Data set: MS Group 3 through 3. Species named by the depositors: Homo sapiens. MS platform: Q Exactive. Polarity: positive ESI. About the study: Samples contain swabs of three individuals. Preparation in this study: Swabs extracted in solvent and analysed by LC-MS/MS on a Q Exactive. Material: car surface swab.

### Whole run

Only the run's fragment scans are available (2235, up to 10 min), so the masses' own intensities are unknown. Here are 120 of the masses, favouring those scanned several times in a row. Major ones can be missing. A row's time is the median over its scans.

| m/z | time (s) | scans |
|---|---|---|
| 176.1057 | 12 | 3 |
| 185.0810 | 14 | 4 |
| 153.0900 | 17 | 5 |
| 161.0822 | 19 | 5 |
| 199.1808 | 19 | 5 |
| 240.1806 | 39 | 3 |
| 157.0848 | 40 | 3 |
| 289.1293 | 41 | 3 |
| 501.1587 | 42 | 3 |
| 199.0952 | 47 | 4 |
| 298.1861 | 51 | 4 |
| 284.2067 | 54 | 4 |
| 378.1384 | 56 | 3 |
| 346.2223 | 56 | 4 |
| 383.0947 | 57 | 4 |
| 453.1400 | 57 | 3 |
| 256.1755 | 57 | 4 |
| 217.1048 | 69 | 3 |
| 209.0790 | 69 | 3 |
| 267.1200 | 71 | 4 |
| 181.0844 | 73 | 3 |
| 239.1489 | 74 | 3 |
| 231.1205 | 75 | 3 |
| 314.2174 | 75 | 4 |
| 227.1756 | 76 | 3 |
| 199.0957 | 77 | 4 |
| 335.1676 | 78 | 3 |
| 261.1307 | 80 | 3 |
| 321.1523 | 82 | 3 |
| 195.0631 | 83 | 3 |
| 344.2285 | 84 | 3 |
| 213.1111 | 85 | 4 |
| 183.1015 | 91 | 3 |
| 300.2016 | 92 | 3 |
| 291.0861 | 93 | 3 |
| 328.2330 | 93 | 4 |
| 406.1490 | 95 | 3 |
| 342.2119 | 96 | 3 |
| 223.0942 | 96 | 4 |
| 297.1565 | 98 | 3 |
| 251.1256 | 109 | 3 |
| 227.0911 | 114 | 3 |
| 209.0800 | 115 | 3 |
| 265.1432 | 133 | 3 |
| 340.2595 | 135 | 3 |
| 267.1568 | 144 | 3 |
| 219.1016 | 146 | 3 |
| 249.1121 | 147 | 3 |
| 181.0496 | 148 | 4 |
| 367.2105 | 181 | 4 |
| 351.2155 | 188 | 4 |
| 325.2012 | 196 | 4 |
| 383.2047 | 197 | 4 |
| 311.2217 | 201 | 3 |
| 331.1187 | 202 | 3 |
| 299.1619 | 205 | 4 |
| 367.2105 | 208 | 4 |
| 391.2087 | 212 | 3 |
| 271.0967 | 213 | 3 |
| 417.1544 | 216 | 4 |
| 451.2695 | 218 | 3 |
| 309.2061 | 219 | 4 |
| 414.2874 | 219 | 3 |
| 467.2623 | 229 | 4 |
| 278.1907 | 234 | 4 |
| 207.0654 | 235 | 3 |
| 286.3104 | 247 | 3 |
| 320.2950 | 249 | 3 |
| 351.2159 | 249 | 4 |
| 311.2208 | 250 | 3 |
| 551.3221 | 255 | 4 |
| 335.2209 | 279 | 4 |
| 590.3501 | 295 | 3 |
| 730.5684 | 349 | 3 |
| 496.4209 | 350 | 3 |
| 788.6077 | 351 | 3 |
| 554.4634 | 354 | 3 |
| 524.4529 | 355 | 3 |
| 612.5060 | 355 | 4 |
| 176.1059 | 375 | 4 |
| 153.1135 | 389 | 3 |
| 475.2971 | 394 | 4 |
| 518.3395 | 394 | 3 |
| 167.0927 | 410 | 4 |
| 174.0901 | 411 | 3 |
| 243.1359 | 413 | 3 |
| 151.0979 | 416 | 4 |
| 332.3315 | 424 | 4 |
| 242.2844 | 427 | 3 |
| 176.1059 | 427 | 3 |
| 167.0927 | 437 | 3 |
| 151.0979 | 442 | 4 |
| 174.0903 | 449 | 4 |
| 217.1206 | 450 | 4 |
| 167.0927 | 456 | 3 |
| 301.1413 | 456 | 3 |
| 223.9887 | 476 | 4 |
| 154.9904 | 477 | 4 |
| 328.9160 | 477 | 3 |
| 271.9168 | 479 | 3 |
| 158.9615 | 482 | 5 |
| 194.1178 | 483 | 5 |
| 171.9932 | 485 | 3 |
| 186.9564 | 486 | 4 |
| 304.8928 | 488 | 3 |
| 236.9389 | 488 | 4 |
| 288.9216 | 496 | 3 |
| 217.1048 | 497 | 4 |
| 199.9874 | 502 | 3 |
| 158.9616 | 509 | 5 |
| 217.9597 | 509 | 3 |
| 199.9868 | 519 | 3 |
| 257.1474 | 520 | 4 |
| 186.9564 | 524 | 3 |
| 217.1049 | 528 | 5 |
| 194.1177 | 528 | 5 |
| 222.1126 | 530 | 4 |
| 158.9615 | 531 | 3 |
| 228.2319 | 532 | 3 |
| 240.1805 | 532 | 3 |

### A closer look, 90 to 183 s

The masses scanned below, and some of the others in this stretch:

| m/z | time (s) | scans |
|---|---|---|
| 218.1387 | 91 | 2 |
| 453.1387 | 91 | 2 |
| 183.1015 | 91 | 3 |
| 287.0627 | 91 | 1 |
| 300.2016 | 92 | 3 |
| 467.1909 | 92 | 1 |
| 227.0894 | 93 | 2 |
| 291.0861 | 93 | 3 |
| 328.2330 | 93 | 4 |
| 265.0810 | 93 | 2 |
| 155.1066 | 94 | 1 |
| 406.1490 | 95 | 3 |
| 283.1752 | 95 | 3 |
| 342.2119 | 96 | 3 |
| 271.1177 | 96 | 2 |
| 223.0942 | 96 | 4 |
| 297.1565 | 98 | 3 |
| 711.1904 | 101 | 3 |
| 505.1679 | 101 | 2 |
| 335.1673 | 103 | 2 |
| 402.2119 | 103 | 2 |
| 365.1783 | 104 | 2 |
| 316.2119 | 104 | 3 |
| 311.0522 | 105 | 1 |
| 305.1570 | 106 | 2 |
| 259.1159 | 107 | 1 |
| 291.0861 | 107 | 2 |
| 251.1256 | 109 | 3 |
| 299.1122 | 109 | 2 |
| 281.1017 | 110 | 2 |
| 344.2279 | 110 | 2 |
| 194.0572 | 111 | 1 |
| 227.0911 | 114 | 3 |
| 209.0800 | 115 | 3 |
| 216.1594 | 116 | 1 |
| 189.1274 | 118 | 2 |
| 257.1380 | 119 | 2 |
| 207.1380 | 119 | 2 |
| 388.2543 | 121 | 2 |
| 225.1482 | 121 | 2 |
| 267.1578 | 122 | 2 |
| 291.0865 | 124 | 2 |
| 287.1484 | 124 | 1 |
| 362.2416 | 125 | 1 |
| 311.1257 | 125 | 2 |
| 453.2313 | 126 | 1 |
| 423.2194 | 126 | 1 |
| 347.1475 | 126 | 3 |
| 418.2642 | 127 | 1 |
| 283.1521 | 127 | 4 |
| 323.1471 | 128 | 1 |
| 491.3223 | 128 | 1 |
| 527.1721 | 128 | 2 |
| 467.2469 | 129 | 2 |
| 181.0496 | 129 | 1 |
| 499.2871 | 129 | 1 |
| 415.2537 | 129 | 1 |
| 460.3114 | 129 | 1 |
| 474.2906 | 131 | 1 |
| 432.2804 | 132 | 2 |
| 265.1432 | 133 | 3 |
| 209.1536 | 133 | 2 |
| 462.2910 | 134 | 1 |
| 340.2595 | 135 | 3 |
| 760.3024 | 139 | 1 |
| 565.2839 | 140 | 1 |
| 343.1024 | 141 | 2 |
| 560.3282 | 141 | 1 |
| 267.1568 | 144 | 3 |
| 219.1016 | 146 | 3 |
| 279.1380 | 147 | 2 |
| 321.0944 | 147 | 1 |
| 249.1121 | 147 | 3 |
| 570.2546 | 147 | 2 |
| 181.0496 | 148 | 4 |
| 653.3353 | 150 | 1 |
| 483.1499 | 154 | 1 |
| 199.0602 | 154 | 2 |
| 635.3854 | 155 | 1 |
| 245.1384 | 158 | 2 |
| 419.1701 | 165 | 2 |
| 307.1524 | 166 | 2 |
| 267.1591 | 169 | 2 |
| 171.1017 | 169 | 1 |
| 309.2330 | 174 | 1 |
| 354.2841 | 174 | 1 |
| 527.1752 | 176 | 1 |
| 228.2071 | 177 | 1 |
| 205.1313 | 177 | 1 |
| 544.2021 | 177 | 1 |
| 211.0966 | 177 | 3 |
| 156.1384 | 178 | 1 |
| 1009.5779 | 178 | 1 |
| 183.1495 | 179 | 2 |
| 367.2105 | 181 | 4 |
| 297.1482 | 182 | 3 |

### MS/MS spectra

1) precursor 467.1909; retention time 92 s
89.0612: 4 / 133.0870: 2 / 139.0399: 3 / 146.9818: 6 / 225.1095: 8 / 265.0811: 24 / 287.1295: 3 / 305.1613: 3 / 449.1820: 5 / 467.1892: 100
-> Precursor loses H2O to 449.1820, C6H12O6 to 287.1295. Low-mass fragments fit 139.0399 C7H7O3+. No confident formula. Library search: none.

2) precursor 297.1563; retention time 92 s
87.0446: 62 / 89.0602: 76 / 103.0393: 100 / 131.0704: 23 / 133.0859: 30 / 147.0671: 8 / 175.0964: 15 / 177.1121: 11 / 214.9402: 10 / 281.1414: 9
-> Probably not a sample metabolite as such: magnesium adduct ion, MgC17H23NO2+. (p = 0.78)

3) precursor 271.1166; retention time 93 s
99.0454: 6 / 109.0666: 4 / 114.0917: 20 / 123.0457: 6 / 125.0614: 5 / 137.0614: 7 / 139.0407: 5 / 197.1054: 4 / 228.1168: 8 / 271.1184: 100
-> Tentative composition C13H19O6+. The call may need more than this one scan.

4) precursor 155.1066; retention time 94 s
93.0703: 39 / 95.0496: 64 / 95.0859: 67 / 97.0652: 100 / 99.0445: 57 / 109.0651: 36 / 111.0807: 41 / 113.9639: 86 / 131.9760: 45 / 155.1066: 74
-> C9H15O2+; most likely C9H14O2 as [M+H]+. No structure assigned. (p = 0.84).
Annotated peaks: 93.0703 = C7H9+ loss of C2H6O2; 95.0496 = C6H7O+ loss of C3H8O; 95.0859 = C7H11+ loss of C2H4O2; 97.0652 = C6H9O+ loss of C3H6O; 99.0445 = C5H7O2+ loss of C4H8; 109.0651 = C7H9O+ loss of C2H6O; 111.0807 = C7H11O+ loss of C2H4O; 155.1066 = C9H15O2+ (precursor)

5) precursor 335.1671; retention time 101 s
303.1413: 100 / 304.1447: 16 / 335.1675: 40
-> Precursor loses CH4O to 303.1413. Ranked ion formulas (unconfirmed): C19H27O3S+, score 0.11. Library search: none.

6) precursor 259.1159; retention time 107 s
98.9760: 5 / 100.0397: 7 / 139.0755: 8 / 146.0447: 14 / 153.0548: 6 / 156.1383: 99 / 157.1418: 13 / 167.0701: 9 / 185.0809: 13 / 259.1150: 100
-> Low-mass fragments fit 153.0548 C8H9O3+, 100.0397 C4H6NO2+. No confident formula. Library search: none.

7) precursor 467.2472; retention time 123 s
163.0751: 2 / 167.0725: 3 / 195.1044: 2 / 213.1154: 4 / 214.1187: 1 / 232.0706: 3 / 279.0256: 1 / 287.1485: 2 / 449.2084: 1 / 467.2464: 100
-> Tentative composition C19H40NaO11+. Another ion of the same compound would help confirm this.

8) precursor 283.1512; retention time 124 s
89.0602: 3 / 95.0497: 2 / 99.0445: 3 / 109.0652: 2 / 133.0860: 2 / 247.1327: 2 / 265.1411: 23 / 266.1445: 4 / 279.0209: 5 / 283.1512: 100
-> C13H24NaO5+; most likely C13H24O5 as [M+Na]+. No structure assigned. (p = 0.84).
Annotated peaks: 89.0602 = C4H9O2+ loss of C9H15NaO3; 95.0497 = C6H7O+; 99.0445 = C5H7O2+ loss of C8H17NaO3; 109.0652 = C7H9O+; 265.1411 = C13H22NaO4+ loss of H2O; 283.1512 = C13H24NaO5+ (precursor)

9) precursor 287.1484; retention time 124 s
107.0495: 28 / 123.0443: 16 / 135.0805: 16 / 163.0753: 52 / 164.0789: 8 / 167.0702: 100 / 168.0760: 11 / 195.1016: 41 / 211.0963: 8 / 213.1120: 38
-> C14H23O6+; most likely C14H22O6 as [M+H]+. No structure assigned. (p = 0.88).
Ranked candidates for C14H22O6 [M+H]+: COc1cc(CCCO)cc(OC)c1OC(CO)CO 14%; not listed 86%
Annotated peaks: 107.0495 = C7H7O+ loss of C7H16O5; 123.0443 = C7H7O2+ loss of C7H16O4; 135.0805 = C9H11O+ loss of C5H12O5; 167.0702 = C9H11O3+ loss of C5H12O3; 195.1016 = C11H15O3+ loss of C3H8O3; 211.0963 = C11H15O4+ loss of C3H8O2; 213.1120 = C11H17O4+ loss of C3H6O2

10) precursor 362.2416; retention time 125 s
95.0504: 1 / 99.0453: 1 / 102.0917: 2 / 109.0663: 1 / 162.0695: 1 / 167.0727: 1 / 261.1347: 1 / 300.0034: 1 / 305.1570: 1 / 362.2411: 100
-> Tentative composition C18H33N3NaO3+. Another ion of the same compound would help confirm this.

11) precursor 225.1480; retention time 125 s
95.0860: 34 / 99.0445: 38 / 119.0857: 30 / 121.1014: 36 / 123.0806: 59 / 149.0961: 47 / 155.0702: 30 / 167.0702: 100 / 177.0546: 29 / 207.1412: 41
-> C13H21O3+; most likely C13H20O3 as [M+H]+. No structure assigned. (p = 0.73).
Annotated peaks: 95.0860 = C7H11+ loss of C6H10O3; 99.0445 = C5H7O2+ loss of C8H14O; 119.0857 = C9H11+ loss of C4H10O3; 121.1014 = C9H13+ loss of C4H8O3; 123.0806 = C8H11O+ loss of C5H10O2; 149.0961 = C10H13O+ loss of C3H8O2; 155.0702 = C8H11O3+ loss of C5H10; 167.0702 = C9H11O3+ loss of C4H10

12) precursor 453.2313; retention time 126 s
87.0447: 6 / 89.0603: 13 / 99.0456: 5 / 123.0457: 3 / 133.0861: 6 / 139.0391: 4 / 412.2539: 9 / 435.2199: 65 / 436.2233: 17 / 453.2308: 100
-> Precursor loses H2O to 435.2199. Low-mass fragments fit 139.0391 C7H7O3+, 89.0603 C4H9O2+, 87.0447 C4H7O2+. No confident formula. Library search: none.

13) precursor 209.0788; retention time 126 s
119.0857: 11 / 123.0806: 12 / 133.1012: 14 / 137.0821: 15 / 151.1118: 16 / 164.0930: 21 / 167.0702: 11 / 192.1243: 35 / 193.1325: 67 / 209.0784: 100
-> Low-mass fragments fit 123.0806 C8H11O+. No confident formula. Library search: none.

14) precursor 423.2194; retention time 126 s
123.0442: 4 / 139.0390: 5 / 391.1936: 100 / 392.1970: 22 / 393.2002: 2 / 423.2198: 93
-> C17H36NaO10+; most likely C17H36O10 as [M+Na]+. No structure assigned. Another ion of the same compound would help confirm this. (p = 0.72).
Annotated peaks: 139.0390 = C7H7O3+; 391.1936 = C16H32NaO9+ loss of CH4O; 423.2198 = C17H36NaO10+ (precursor)

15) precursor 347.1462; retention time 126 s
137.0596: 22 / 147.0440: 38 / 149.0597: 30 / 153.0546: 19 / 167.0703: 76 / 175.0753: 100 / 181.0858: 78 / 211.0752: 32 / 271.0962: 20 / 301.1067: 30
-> No confident formula. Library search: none.

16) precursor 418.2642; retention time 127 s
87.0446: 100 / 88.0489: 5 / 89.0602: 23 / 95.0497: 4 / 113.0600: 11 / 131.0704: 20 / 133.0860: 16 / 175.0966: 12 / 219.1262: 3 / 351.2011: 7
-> Comes out with scan 14, and the two masses fit one molecule, C17H36O10, as [M+Na]+ there and [M+NH4]+ here. Tentatively COC(O)COCCOCCOCCOCCOCCOCCOCCO or a related isomer (C17H36O10, [M+NH4]+). (p = 0.51).
Ranked candidates for C17H36O10 [M+NH4]+: COC(O)COCCOCCOCCOCCOCCOCCOCCO 17%; not listed 83%
Annotated peaks: 87.0446 = C4H7O2+; 89.0602 = C4H9O2+; 113.0600 = C6H9O2+; 131.0704 = C6H11O3+; 175.0966 = C8H15O4+; 351.2011 = C16H31O8+

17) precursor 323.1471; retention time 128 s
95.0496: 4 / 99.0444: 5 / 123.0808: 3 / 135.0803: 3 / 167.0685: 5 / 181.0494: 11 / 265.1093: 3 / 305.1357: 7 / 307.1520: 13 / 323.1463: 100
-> Tentative composition C15H24NaO6+. This scan alone may not settle the call.

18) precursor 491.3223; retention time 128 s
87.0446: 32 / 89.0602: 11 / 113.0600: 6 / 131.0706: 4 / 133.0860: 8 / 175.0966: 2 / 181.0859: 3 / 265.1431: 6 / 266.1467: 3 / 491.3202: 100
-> Low-mass fragments fit 131.0706 C6H11O3+, 113.0600 C6H9O2+, 89.0602 C4H9O2+, 87.0446 C4H7O2+. No confident formula. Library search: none.

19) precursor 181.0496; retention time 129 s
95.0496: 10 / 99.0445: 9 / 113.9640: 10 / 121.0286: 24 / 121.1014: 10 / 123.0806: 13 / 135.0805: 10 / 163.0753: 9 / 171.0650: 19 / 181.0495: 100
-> The ion is C9H9O4+. May be an in-source fragment.

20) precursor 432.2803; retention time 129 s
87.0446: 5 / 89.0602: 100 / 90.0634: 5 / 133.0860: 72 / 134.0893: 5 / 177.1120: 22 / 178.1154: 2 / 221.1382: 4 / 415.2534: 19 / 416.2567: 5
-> Likely Nonaethylene glycol, OCCOCCOCCOCCOCCOCCOCCOCCOCCO (C18H38O10, [M+NH4]+). (p = 0.88).
Ranked candidates for C18H38O10 [M+NH4]+: Nonaethylene glycol, OCCOCCOCCOCCOCCOCCOCCOCCOCCO 88%; not listed 12%
Annotated peaks: 87.0446 = C4H7O2+; 89.0602 = C4H9O2+ (piece *CCOCCO); 177.1120 = C8H17O4+ (piece *CCOCCOCCOCCO); 415.2534 = C18H39O10+ loss of NH3

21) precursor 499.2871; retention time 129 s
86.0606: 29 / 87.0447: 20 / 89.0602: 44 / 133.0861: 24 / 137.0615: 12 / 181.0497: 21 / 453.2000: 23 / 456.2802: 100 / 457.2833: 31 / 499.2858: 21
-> Low-mass fragments fit 89.0602 C4H9O2+, 87.0447 C4H7O2+, 86.0606 C4H8NO+. No confident formula. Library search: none.

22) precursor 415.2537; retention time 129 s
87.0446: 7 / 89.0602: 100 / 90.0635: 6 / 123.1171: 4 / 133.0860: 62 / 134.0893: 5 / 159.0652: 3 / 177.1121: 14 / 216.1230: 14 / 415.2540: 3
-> Appears at about the same time as scan 20, and together they fit one molecule, C18H38O10, as [M+NH4]+ there and [M+H]+ here. C18H38O10, [M+H]+: Nonaethylene glycol or an isomer (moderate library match). C(COCCO)OCCOCCOCCOCCOCCOCCOCCO.
Annotated peaks: 87.0446 = C4H7O2+; 89.0602 = C4H9O2+; 177.1121 = C8H17O4+; 415.2540 = C18H39O10+ (precursor)

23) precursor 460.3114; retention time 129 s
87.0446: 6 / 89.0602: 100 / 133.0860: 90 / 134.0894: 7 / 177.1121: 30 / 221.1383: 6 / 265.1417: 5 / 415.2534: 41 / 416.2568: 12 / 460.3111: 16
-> Tentatively PEG-10EO, CCOCCOCCOCCOCCOCCOCCOCCOCCOCCO (C20H42O10, [M+NH4]+). (p = 0.55).
Ranked candidates for C20H42O10 [M+NH4]+: PEG-10EO, CCOCCOCCOCCOCCOCCOCCOCCOCCOCCO 55%; not listed 45%
Annotated peaks: 87.0446 = C4H7O2+; 89.0602 = C4H9O2+; 177.1121 = C8H17O4+; 221.1383 = C10H21O5+; 415.2534 = C18H39O10+ loss of C2H7N; 460.3111 = C20H46NO10+ (precursor)

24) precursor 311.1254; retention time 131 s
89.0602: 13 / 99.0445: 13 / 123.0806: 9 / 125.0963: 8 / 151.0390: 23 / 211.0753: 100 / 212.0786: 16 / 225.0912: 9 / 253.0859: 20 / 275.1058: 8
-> Low-mass fragments fit 125.0963 C8H13O+, 123.0806 C8H11O+, 99.0445 C5H7O2+, 89.0602 C4H9O2+. Ranked ion formulas (unconfirmed): C17H20NaO4+, score 0.08. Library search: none.

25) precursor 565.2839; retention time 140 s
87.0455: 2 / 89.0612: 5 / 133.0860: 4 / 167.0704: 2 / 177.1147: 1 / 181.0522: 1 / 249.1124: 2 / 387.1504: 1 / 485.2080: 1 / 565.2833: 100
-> Tentative composition C24H46NaO13+. Another ion of the same compound would help confirm this.

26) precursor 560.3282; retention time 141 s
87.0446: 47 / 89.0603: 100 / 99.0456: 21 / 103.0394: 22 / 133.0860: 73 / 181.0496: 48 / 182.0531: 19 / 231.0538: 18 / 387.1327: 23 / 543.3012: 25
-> C24H50NO13+; most likely C24H46O13 as [M+NH4]+. No structure assigned. (p = 0.76).
Annotated peaks: 87.0446 = C4H7O2+; 89.0603 = C4H9O2+; 103.0394 = C4H7O3+; 181.0496 = C9H9O4+; 231.0538 = C12H9NO4+•; 543.3012 = C24H47O13+ loss of NH3

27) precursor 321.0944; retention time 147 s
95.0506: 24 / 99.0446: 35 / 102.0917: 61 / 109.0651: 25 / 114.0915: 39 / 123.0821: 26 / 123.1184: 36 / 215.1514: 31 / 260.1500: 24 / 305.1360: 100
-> Low-mass fragments fit 114.0915 C6H12NO+, 109.0651 C7H9O+, 102.0917 C5H12NO+, 99.0446 C5H7O2+. No confident formula. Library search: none.

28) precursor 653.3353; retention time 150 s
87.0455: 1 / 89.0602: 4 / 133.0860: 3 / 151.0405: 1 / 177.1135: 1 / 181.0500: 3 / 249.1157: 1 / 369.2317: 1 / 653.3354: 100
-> Low-mass fragments fit 89.0602 C4H9O2+. No confident formula. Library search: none.

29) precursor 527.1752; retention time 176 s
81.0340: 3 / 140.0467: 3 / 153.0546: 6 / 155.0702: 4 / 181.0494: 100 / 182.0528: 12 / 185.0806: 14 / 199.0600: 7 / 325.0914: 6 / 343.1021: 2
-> Tentatively COc1cc(C(=O)OCC2OC(Oc3cc(OC)c(OC)c(OC)c3)C(O)C(O)C2O)cc(OC)c1O or a related isomer (C24H30O13, [M+H]+). (p = 0.53). Class: Tannins.
Ranked candidates for C24H30O13 [M+H]+: COc1cc(C(=O)OCC2OC(Oc3cc(OC)c(OC)c(OC)c3)C(O)C(O)C2O)cc(OC)c1O 12%; COc1cc(OC)c(OC2OC(COC(=O)c3cc(OC)c(O)c(OC)c3)C(O)C(O)C2O)c(OC)c1 (in silico) 4%; not listed 84%
Annotated peaks: 153.0546 = C8H9O3+; 155.0702 = C8H11O3+; 181.0494 = C9H9O4+; 185.0806 = C9H13O4+; 199.0600 = C9H11O5+; 325.0914 = C15H17O8+

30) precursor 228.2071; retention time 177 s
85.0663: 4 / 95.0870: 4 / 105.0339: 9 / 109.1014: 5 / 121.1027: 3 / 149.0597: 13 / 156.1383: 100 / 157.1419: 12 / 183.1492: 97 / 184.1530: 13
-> Tentative composition C12H26N3O+. The call may need more than this one scan. (p = 0.71).
Annotated peaks: 105.0339 = C7H5O+; 109.1014 = C8H13+ loss of C4H13N3O; 156.1383 = C9H18NO+ loss of C3H8N2; 183.1492 = C10H19N2O+ loss of C2H7N

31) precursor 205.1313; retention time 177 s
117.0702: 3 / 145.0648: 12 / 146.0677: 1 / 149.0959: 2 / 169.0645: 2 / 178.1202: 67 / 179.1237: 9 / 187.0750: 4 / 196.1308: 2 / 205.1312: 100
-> Tentative composition C10H18N2NaO+. (p = 0.83).
Annotated peaks: 178.1202 = C9H17NNaO+ loss of HCN; 205.1312 = C10H18N2NaO+ (precursor)

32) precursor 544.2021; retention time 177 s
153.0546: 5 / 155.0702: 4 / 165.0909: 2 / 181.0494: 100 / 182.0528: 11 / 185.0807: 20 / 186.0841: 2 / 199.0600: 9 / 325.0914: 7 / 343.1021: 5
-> Appears at about the same time as scan 29, and together they fit one molecule, C24H30O13, as [M+H]+ there and [M+NH4]+ here. Tentatively COc1cc(C(=O)OCC2OC(Oc3cc(OC)c(OC)c(OC)c3)C(O)C(O)C2O)cc(OC)c1O or a related isomer (C24H30O13, [M+NH4]+). (p = 0.53).
Ranked candidates for C24H30O13 [M+NH4]+: COc1cc(C(=O)OCC2OC(Oc3cc(OC)c(OC)c(OC)c3)C(O)C(O)C2O)cc(OC)c1O 38%; not listed 62%
Annotated peaks: 153.0546 = C8H9O3+; 155.0702 = C8H11O3+; 181.0494 = C9H9O4+; 185.0807 = C9H13O4+; 199.0600 = C9H11O5+; 325.0914 = C15H17O8+; 343.1021 = C15H19O9+

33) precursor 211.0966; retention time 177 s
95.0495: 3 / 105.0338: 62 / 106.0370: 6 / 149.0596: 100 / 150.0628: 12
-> Likely 2-(2-Hydroxyethoxy)ethyl benzoate, O=C(OCCOCCO)c1ccccc1 (C11H14O4, [M+H]+). (p = 0.76).
Ranked candidates for C11H14O4 [M+H]+: 2-(2-Hydroxyethoxy)ethyl benzoate, O=C(OCCOCCO)c1ccccc1 76%; not listed 24%
Annotated peaks: 105.0338 = C7H5O+ benzoyl; 149.0596 = C9H9O2+ (piece *CCOC(=O)c1ccccc1)

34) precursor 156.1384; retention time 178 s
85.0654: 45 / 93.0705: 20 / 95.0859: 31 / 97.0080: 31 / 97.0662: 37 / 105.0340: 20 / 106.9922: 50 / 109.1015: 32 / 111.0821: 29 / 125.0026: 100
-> The ion is C9H18NO+. Much of the strong signal is not assigned to this ion.

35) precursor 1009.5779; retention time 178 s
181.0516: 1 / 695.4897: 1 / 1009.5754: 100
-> Tentative composition C44H90NaO23+. Another ion of the same compound would help confirm this.

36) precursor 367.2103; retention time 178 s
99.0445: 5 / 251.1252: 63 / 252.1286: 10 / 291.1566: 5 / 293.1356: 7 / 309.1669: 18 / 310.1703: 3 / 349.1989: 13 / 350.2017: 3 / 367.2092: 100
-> Probably not a sample metabolite as such: magnesium adduct ion, MgC16H36O5Cl+. (p = 0.67)

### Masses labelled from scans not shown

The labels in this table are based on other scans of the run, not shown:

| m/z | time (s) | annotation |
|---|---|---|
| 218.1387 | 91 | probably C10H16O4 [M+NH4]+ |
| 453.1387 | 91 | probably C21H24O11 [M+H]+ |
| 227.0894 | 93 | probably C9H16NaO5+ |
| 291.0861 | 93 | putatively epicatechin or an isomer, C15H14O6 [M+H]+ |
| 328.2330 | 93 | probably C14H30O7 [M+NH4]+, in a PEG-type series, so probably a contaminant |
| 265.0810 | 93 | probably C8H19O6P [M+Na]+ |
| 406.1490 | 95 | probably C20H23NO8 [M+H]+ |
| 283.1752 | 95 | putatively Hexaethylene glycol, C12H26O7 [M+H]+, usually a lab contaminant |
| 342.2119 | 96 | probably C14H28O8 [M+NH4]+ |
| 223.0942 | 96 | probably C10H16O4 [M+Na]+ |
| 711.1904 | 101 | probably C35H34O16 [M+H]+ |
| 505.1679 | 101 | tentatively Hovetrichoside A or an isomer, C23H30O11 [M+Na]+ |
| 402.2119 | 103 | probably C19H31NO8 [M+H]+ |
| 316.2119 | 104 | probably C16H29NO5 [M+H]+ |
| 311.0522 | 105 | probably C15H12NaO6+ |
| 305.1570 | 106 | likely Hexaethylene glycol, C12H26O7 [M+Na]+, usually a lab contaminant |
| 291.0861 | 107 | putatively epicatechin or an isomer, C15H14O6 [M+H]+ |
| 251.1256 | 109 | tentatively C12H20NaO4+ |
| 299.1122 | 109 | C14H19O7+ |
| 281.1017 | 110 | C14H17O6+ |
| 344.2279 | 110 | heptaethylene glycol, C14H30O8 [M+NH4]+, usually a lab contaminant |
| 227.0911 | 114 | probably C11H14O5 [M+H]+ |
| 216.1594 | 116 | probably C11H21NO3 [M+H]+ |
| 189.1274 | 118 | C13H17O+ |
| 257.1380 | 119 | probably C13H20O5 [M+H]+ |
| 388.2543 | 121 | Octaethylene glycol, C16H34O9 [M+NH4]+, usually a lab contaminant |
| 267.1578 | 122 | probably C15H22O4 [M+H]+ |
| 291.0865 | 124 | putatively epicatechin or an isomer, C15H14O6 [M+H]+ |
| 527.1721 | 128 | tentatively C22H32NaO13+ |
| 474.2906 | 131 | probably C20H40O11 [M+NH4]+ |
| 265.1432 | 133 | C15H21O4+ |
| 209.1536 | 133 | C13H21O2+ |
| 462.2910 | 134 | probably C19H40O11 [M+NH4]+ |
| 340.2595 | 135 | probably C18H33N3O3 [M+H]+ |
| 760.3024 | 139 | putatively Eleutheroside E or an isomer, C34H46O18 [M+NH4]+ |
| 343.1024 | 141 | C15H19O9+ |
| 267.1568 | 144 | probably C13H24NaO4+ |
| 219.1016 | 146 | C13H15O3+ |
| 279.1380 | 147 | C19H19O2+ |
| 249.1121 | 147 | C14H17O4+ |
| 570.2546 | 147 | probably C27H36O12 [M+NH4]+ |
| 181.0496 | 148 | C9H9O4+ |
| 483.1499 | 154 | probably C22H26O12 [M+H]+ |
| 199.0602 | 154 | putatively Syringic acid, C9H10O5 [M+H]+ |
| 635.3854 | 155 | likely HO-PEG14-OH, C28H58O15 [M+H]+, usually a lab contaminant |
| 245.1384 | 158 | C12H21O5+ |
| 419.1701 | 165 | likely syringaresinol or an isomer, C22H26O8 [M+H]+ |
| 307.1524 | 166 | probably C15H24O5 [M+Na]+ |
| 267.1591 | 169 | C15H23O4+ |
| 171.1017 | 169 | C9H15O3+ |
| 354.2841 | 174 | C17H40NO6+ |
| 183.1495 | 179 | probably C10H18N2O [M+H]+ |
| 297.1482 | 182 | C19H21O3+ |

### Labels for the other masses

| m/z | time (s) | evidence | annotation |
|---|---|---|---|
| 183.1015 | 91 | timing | probably [M+H-H2O]+ of the molecule that gives 218.1387 (C10H16O4) |
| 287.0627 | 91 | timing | probably [M+2Na-H]+ of the molecule that gives 265.0810 (C8H19O6P) |
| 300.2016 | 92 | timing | probably [M+NH4]+ of the molecule that gives 283.1752 (putatively Hexaethylene glycol), usually a lab contaminant |
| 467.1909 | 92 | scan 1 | no label |
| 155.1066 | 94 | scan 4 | probably C9H14O2 [M+H]+ |
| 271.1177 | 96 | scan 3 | tentatively C13H19O6+ |
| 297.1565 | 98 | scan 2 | probably a magnesium adduct ion |
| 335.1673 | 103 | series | likely a PEG-type polymer or detergent, one of a series 44.026 Da apart in neutral mass |
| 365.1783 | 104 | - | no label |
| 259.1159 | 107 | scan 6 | no label |
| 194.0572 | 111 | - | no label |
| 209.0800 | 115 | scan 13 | no label |
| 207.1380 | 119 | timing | probably [M+H-H2O]+ of the molecule that gives 225.1482 (C13H20O3) |
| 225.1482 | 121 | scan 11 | probably C13H20O3 [M+H]+ |
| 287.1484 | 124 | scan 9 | probably C14H22O6 [M+H]+ |
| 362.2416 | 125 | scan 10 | tentatively C18H33N3NaO3+ |
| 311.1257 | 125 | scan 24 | no label |
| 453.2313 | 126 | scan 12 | no label |
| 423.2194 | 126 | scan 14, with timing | probably [M+Na]+ of the molecule that gives 418.2642 (tentatively COC(O)COCCOCCOCCOCCOCCOCCOCCO or an isomer), usually a lab contaminant |
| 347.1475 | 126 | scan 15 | no label |
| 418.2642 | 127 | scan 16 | tentatively COC(O)COCCOCCOCCOCCOCCOCCOCCO or an isomer, C17H36O10 [M+NH4]+, usually a lab contaminant |
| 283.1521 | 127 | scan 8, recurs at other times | probably C13H24O5 [M+Na]+ (perhaps background, or a peak's tail) |
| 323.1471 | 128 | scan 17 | tentatively C15H24NaO6+ |
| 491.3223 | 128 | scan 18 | no label |
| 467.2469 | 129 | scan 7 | tentatively C19H40NaO11+, in a PEG-type series, so probably a contaminant |
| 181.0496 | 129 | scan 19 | probably C9H9O4+ |
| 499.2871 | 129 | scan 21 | no label |
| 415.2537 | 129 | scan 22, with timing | probably [M+H]+ of the molecule that gives 432.2804 (likely Nonaethylene glycol), usually a lab contaminant |
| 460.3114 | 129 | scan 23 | tentatively PEG-10EO, C20H42O10 [M+NH4]+, usually a lab contaminant |
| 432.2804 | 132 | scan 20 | likely Nonaethylene glycol, C18H38O10 [M+NH4]+, usually a lab contaminant |
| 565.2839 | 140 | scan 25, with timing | probably [M+Na]+ of the molecule that gives 560.3282 (C24H46O13) |
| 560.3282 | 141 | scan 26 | probably C24H46O13 [M+NH4]+ |
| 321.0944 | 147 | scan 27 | no label |
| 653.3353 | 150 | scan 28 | no label |
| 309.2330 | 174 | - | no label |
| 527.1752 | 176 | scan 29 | tentatively COc1cc(C(=O)OCC2OC(Oc3cc(OC)c(OC)c(OC)c3)C(O)C(O)C2O)cc(OC)c1O or an isomer, C24H30O13 [M+H]+ |
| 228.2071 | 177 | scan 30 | tentatively C12H26N3O+ |
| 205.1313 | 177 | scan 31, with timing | probably [M+Na]+ of the molecule that gives 183.1495 (C10H18N2O) |
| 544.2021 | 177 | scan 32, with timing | probably [M+NH4]+ of the molecule that gives 527.1752 (C24H30O13) |
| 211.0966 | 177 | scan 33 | likely 2-(2-Hydroxyethoxy)ethyl benzoate, C11H14O4 [M+H]+, usually a lab contaminant |
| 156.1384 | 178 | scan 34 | probably C9H18NO+ (the spectrum may be mixed) |
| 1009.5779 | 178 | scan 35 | tentatively C44H90NaO23+ |
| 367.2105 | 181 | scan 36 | probably a magnesium adduct ion |

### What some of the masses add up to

- At 91 s, 2 masses probably come from one molecule, C10H16O4: 218.1387 [M+NH4]+ and 183.1015 [M+H-H2O]+.
- At 93 s, 2 masses probably come from one molecule, C8H19O6P: 265.0810 [M+Na]+ and 287.0627 [M+2Na-H]+.
- At 95 s, 2 masses probably come from one molecule, putatively Hexaethylene glycol (C12H26O7), usually a lab contaminant: 283.1752 [M+H]+ and 300.2016 [M+NH4]+.
- At 121 s, 2 masses probably come from one molecule, C13H20O3: 225.1482 [M+H]+ and 207.1380 [M+H-H2O]+.
- At 127 s, 2 masses probably come from one molecule, tentatively COC(O)COCCOCCOCCOCCOCCOCCOCCO or an isomer (C17H36O10), usually a lab contaminant: 418.2642 [M+NH4]+ and 423.2194 [M+Na]+.
- At 132 s, 2 masses probably come from one molecule, likely Nonaethylene glycol (C18H38O10), usually a lab contaminant: 432.2804 [M+NH4]+ and 415.2537 [M+H]+.
- At 141 s, 2 masses probably come from one molecule, C24H46O13: 560.3282 [M+NH4]+ and 565.2839 [M+Na]+.
- At 176 s, 2 masses probably come from one molecule, tentatively COc1cc(C(=O)OCC2OC(Oc3cc(OC)c(OC)c(OC)c3)C(O)C(O)C2O)cc(OC)c1O or an isomer (C24H30O13): 527.1752 [M+H]+ and 544.2021 [M+NH4]+.
- At 179 s, 2 masses probably come from one molecule, C10H18N2O: 183.1495 [M+H]+ and 205.1313 [M+Na]+.